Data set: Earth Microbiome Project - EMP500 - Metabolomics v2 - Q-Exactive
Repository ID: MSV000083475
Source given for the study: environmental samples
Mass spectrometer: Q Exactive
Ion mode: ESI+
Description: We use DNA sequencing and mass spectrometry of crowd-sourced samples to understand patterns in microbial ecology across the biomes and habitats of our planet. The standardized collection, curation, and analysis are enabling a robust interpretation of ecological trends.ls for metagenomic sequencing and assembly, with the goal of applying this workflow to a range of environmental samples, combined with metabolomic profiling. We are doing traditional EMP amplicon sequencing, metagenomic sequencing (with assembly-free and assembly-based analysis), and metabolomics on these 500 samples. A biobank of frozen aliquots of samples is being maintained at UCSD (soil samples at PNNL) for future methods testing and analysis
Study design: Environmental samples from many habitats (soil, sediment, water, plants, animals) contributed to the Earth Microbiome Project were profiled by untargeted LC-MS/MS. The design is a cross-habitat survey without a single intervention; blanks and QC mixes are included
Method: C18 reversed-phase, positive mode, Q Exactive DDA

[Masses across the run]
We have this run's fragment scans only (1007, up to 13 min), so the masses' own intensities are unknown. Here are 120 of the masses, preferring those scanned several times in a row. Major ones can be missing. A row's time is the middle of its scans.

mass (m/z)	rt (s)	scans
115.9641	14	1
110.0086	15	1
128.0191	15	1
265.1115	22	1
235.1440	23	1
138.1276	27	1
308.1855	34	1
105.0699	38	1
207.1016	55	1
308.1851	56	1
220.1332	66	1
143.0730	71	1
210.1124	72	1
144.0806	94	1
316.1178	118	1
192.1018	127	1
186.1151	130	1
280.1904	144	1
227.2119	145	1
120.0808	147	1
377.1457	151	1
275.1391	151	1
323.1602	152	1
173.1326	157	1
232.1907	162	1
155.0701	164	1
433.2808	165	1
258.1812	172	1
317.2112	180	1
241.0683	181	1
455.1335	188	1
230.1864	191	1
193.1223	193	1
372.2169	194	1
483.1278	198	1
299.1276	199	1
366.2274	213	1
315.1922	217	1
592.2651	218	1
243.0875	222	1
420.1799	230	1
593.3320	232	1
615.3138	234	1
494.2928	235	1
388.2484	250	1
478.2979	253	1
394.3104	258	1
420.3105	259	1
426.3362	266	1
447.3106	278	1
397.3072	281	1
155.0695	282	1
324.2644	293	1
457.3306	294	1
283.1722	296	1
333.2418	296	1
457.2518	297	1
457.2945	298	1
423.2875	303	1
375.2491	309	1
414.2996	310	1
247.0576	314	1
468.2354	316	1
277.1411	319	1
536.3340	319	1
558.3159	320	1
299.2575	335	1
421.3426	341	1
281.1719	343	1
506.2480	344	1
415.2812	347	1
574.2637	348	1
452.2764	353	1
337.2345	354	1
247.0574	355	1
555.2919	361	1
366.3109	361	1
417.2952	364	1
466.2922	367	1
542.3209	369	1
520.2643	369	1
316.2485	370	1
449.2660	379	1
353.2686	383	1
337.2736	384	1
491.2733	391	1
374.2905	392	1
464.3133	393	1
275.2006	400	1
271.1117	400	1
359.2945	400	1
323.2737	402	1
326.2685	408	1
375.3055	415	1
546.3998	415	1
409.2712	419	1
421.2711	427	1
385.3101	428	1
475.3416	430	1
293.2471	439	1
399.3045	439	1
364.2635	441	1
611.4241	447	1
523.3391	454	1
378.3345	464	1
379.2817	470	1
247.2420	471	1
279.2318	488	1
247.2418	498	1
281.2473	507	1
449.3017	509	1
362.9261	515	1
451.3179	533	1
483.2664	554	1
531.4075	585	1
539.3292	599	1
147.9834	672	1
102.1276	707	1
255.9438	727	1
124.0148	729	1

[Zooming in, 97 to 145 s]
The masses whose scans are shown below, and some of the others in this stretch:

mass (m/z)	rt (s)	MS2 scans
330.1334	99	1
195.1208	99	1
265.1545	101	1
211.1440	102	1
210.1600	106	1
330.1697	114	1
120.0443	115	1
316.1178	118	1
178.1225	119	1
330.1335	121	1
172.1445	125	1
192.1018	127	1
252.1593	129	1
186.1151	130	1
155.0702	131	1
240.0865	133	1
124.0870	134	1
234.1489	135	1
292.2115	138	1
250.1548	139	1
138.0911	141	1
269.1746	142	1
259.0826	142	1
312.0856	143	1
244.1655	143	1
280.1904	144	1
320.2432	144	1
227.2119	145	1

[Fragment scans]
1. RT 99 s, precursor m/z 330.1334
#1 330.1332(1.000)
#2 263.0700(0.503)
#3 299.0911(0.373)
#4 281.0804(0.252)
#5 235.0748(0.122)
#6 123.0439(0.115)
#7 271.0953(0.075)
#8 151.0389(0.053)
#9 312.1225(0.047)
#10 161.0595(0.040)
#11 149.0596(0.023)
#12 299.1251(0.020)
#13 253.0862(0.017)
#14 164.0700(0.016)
The ion is C18H20NO5+.
Peak assignments: m/z 123.0439 C7H7O2+; m/z 149.0596 C9H9O2+; m/z 151.0389 C8H7O3+; m/z 161.0595 C10H9O2+; m/z 235.0748 C16H11O2+; m/z 263.0700 C17H11O3+; m/z 281.0804 C17H13O4+; m/z 299.0911 C17H15O5+ (loss of CH5N); m/z 312.1225 C18H18NO4+ (loss of H2O); m/z 330.1332 C18H20NO5+ precursor

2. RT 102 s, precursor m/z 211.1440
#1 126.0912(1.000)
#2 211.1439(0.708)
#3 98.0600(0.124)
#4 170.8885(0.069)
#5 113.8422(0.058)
Likely formula C11H18N2O2 ([M+H]+, ion C11H19N2O2+). Likely class: Carboxylic acids and derivatives.
Peak assignments: m/z 98.0600 C5H8NO+; m/z 126.0912 C7H12NO+ (loss of C4H7NO); m/z 211.1439 C11H19N2O2+ precursor
Possible structures for C11H18N2O2 [M+H]+ (probability): C=C(C)C(=O)NCCCNC(=O)C(=C)C (0.22); 1-[3-(2-oxopyrrolidin-1-yl)propyl]pyrrolidin-2-one, O=C1CCCN1CCCN1CCCC1=O (0.04); none of these (0.74)

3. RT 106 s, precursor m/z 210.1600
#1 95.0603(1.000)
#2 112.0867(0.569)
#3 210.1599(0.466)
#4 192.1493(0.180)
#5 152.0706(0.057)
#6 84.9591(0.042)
Likely formula C11H19N3O ([M+H]+, ion C11H20N3O+). Likely class: Fatty Acyls.
Peak assignments: m/z 95.0603 C5H7N2+; m/z 112.0867 C5H10N3+ (loss of C6H10O); m/z 192.1493 C11H18N3+ (loss of H2O); m/z 210.1599 C11H20N3O+ precursor

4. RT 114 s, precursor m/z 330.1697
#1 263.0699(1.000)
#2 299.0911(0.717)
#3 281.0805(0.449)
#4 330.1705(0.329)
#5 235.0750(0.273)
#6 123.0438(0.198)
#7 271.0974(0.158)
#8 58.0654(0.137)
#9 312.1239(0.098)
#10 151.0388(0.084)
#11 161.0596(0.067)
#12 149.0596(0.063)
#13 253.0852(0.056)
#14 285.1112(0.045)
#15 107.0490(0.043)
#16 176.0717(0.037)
Neutral losses: C3H9N to 271.0974. Fragments with one fitting formula: 123.0438 C7H7O2+, 58.0654 C3H8N+. Formula: undetermined. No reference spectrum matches.

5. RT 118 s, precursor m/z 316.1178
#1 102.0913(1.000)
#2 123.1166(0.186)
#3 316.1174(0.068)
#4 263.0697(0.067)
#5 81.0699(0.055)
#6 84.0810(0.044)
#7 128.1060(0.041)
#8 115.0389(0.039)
Tentative composition C17H18NO5+. A better scan would help confirm this.
Peak assignments: m/z 81.0699 C6H9+; m/z 84.0810 C5H10N+; m/z 102.0913 C5H12NO+; m/z 263.0697 C17H11O3+ (loss of 2 H2O + NH3); m/z 316.1174 C17H18NO5+ precursor

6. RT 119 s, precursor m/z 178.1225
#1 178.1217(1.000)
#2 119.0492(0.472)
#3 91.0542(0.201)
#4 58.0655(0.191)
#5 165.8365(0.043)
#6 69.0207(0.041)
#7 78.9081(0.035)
The ion is C11H16NO+.
Peak assignments: m/z 58.0655 C3H8N+; m/z 91.0542 C7H7+ (loss of C4H9NO); m/z 119.0492 C8H7O+ (loss of C3H9N); m/z 178.1217 C11H16NO+ precursor
Possible structures for C11H16NO [M]+ (probability): (3-formylphenyl)methyl-trimethylazanium, C[N+](C)(C)Cc1cccc(C=O)c1 (0.34); (2-formylphenyl)methyl-trimethylazanium, C[N+](C)(C)Cc1ccccc1C=O (0.27); trimethyl(phenacyl)azanium, C[N+](C)(C)CC(=O)c1ccccc1 (0.16); (4-formylphenyl)methyl-trimethylazanium, C[N+](C)(C)Cc1ccc(C=O)cc1 (0.04); none of these (0.19)

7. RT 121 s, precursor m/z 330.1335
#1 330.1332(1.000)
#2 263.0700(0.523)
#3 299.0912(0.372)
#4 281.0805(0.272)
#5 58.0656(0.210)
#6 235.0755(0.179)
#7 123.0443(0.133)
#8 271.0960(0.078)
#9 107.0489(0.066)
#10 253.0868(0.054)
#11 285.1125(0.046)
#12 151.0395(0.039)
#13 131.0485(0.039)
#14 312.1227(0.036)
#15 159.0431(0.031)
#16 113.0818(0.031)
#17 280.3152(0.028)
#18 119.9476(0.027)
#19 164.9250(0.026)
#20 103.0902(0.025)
Likely formula C18H19NO5 ([M+H]+, ion C18H20NO5+).
Peak assignments: m/z 58.0656 C3H8N+; m/z 107.0489 C7H7O+; m/z 123.0443 C7H7O2+; m/z 131.0485 C9H7O+; m/z 151.0395 C8H7O3+; m/z 159.0431 C10H7O2+; m/z 235.0755 C16H11O2+; m/z 263.0700 C17H11O3+; m/z 271.0960 C16H15O4+ (loss of C2H5NO); m/z 281.0805 C17H13O4+; m/z 285.1125 C17H17O4+ (loss of CH3NO); m/z 299.0912 C17H15O5+ (loss of CH5N); m/z 312.1227 C18H18NO4+ (loss of H2O); m/z 330.1332 C18H20NO5+ precursor

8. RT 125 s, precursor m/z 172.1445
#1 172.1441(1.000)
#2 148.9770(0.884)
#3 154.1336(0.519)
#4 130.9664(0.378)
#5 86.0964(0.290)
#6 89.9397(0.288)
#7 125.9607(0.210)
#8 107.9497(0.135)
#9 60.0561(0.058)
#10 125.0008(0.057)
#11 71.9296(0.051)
Neutral losses: H2O to 154.1336. Fragments with one fitting formula: 154.1336 C8H16N3+, 86.0964 C5H12N+. Often a marker: 86.0964 (leucine or isoleucine immonium); isomers are possible. Formula: undetermined. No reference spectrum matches.

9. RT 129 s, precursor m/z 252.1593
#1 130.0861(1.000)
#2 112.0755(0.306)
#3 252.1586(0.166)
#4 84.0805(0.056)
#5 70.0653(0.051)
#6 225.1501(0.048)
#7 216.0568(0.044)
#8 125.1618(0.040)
Likely formula C14H21NO3 ([M+H]+, ion C14H22NO3+).
Peak assignments: m/z 70.0653 C4H8N+; m/z 84.0805 C5H10N+; m/z 112.0755 C6H10NO+; m/z 130.0861 C6H12NO2+; m/z 252.1586 C14H22NO3+ precursor

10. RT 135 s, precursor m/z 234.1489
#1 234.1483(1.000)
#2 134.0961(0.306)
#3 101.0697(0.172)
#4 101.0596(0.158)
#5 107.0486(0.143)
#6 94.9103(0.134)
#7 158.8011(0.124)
The ion is C14H20NO2+.
Peak assignments: m/z 101.0596 C5H9O2+; m/z 107.0486 C7H7O+; m/z 134.0961 C9H12N+; m/z 234.1483 C14H20NO2+ precursor

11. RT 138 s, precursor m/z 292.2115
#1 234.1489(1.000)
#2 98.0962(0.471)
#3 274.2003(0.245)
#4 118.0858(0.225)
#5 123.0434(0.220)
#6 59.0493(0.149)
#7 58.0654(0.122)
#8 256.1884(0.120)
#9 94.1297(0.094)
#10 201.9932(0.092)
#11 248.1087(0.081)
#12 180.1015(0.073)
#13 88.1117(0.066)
Tentative composition C14H30NO5+.
Peak assignments: m/z 58.0654 C3H8N+; m/z 59.0493 C3H7O+; m/z 88.1117 C5H14N+; m/z 98.0962 C6H12N+; m/z 118.0858 C5H12NO2+; m/z 123.0434 C7H7O2+; m/z 274.2003 C14H28NO4+ (loss of H2O)

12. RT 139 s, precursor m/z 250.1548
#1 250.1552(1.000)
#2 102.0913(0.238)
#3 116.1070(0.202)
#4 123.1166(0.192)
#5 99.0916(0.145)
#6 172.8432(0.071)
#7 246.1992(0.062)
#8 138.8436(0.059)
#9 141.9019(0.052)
Tentative composition C13H20N3O2+.
Peak assignments: m/z 99.0916 C5H11N2+; m/z 102.0913 C5H12NO+; m/z 116.1070 C6H14NO+; m/z 123.1166 C9H15+; m/z 250.1552 C13H20N3O2+ precursor

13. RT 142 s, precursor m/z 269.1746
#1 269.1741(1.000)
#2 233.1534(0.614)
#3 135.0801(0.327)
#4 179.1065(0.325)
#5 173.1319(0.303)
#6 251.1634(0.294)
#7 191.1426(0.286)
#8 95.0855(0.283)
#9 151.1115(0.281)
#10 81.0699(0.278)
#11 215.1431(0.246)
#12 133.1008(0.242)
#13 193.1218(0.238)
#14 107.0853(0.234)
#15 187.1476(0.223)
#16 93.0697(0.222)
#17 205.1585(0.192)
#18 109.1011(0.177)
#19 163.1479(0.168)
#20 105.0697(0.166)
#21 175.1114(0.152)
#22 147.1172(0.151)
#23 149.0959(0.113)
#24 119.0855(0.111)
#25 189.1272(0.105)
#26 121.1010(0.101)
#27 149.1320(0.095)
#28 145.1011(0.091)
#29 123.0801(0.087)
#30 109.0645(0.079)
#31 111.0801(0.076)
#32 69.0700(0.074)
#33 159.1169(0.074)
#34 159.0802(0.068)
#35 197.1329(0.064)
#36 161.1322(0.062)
Likely formula C15H24O4 ([M+H]+, ion C15H25O4+).
Peak assignments: m/z 69.0700 C5H9+; m/z 81.0699 C6H9+; m/z 93.0697 C7H9+; m/z 95.0855 C7H11+; m/z 105.0697 C8H9+; m/z 107.0853 C8H11+; m/z 109.0645 C7H9O+; m/z 109.1011 C8H13+; m/z 111.0801 C7H11O+; m/z 119.0855 C9H11+; m/z 121.1010 C9H13+; m/z 123.0801 C8H11O+; m/z 133.1008 C10H13+; m/z 135.0801 C9H11O+; m/z 145.1011 C11H13+; m/z 147.1172 C11H15+; m/z 149.0959 C10H13O+; m/z 149.1320 C11H17+; m/z 151.1115 C10H15O+; m/z 159.1169 C12H15+; m/z 161.1322 C12H17+; m/z 163.1479 C12H19+; m/z 173.1319 C13H17+; m/z 175.1114 C12H15O+; m/z 179.1065 C11H15O2+ (loss of C4H10O2); m/z 187.1476 C14H19+; m/z 189.1272 C13H17O+; m/z 191.1426 C13H19O+ (loss of C2H6O3); m/z 193.1218 C12H17O2+ (loss of C3H8O2); m/z 197.1329 C15H17+; m/z 205.1585 C14H21O+ (loss of CH2O2 + H2O); m/z 215.1431 C15H19O+ (loss of 3 H2O); m/z 233.1534 C15H21O2+ (loss of 2 H2O); m/z 251.1634 C15H23O3+ (loss of H2O); m/z 269.1741 C15H25O4+ precursor
Possible structures for C15H24O4 [M+H]+ (probability): Deoxydihydro-artemisinin, CC1CCC2C(C)C(O)OC3OC4(C)CCC1C32O4 (0.10); CC1CCC2C(C)COC3OC4(C)CCC1C32OO4 (0.03); none of these (0.87)

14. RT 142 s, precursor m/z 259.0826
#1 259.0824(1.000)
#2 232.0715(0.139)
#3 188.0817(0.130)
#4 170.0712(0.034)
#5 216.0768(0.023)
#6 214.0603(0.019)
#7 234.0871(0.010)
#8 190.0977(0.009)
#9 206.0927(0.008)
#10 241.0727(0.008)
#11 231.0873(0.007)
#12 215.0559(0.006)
Likely formula C12H10N4O3 ([M+H]+, ion C12H11N4O3+). Likely class: Pteridines and derivatives.
Peak assignments: m/z 170.0712 C10H8N3+ (loss of C2H3NO3); m/z 188.0817 C10H10N3O+ (loss of C2HNO2); m/z 214.0603 C11H8N3O2+ (loss of CH3NO); m/z 215.0559 C10H7N4O2+ (loss of C2H4O); m/z 216.0768 C11H10N3O2+ (loss of HNCO); m/z 231.0873 C11H11N4O2+ (loss of CO); m/z 232.0715 C11H10N3O3+ (loss of HCN); m/z 241.0727 C12H9N4O2+ (loss of H2O); m/z 259.0824 C12H11N4O3+ precursor
Possible structures for C12H10N4O3 [M+H]+ (probability): 8-methoxy-7-methyl-1H-benzo[g]pteridine-2,4-dione, COc1cc2nc3[nH]c(=O)[nH]c(=O)c3nc2cc1C (0.10); 11-hydroxylumichrome, Cc1cc2nc3[nH]c(=O)[nH]c(=O)c3nc2cc1CO (0.07); none of these (0.83)

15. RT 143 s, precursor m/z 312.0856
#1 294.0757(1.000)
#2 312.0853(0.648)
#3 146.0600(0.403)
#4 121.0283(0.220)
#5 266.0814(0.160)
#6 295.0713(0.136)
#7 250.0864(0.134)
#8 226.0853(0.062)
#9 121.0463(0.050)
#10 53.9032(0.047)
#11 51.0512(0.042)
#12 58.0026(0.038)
The ion is C17H14NO5+.
Peak assignments: m/z 121.0283 C7H5O2+; m/z 146.0600 C9H8NO+; m/z 226.0853 C14H12NO2+ (loss of C3H2O3); m/z 250.0864 C16H12NO2+ (loss of CH2O3); m/z 266.0814 C16H12NO3+ (loss of CH2O2); m/z 294.0757 C17H12NO4+ (loss of H2O); m/z 312.0853 C17H14NO5+ precursor

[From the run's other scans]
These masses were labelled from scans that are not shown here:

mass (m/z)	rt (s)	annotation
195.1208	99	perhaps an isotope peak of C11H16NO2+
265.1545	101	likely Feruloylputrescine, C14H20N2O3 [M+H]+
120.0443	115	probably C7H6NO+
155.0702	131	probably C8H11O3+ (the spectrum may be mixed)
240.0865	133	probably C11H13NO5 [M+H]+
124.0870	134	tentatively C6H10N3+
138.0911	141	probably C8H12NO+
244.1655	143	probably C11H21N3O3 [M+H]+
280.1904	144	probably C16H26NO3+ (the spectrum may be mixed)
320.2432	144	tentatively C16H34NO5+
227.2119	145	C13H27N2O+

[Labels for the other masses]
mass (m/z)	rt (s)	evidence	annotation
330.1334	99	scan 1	C18H20NO5+
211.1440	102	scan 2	probably C11H18N2O2 [M+H]+
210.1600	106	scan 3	probably C11H19N3O [M+H]+
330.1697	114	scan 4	unknown
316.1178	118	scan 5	tentatively C17H18NO5+
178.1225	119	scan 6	C11H16NO+
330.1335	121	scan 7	probably C18H19NO5 [M+H]+
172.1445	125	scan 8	unknown
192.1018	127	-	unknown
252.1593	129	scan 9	probably C14H21NO3 [M+H]+
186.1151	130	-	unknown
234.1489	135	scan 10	C14H20NO2+
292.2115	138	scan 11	tentatively C14H30NO5+
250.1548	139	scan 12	tentatively C13H20N3O2+
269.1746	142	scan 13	probably C15H24O4 [M+H]+
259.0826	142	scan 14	probably C12H10N4O3 [M+H]+
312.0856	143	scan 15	C17H14NO5+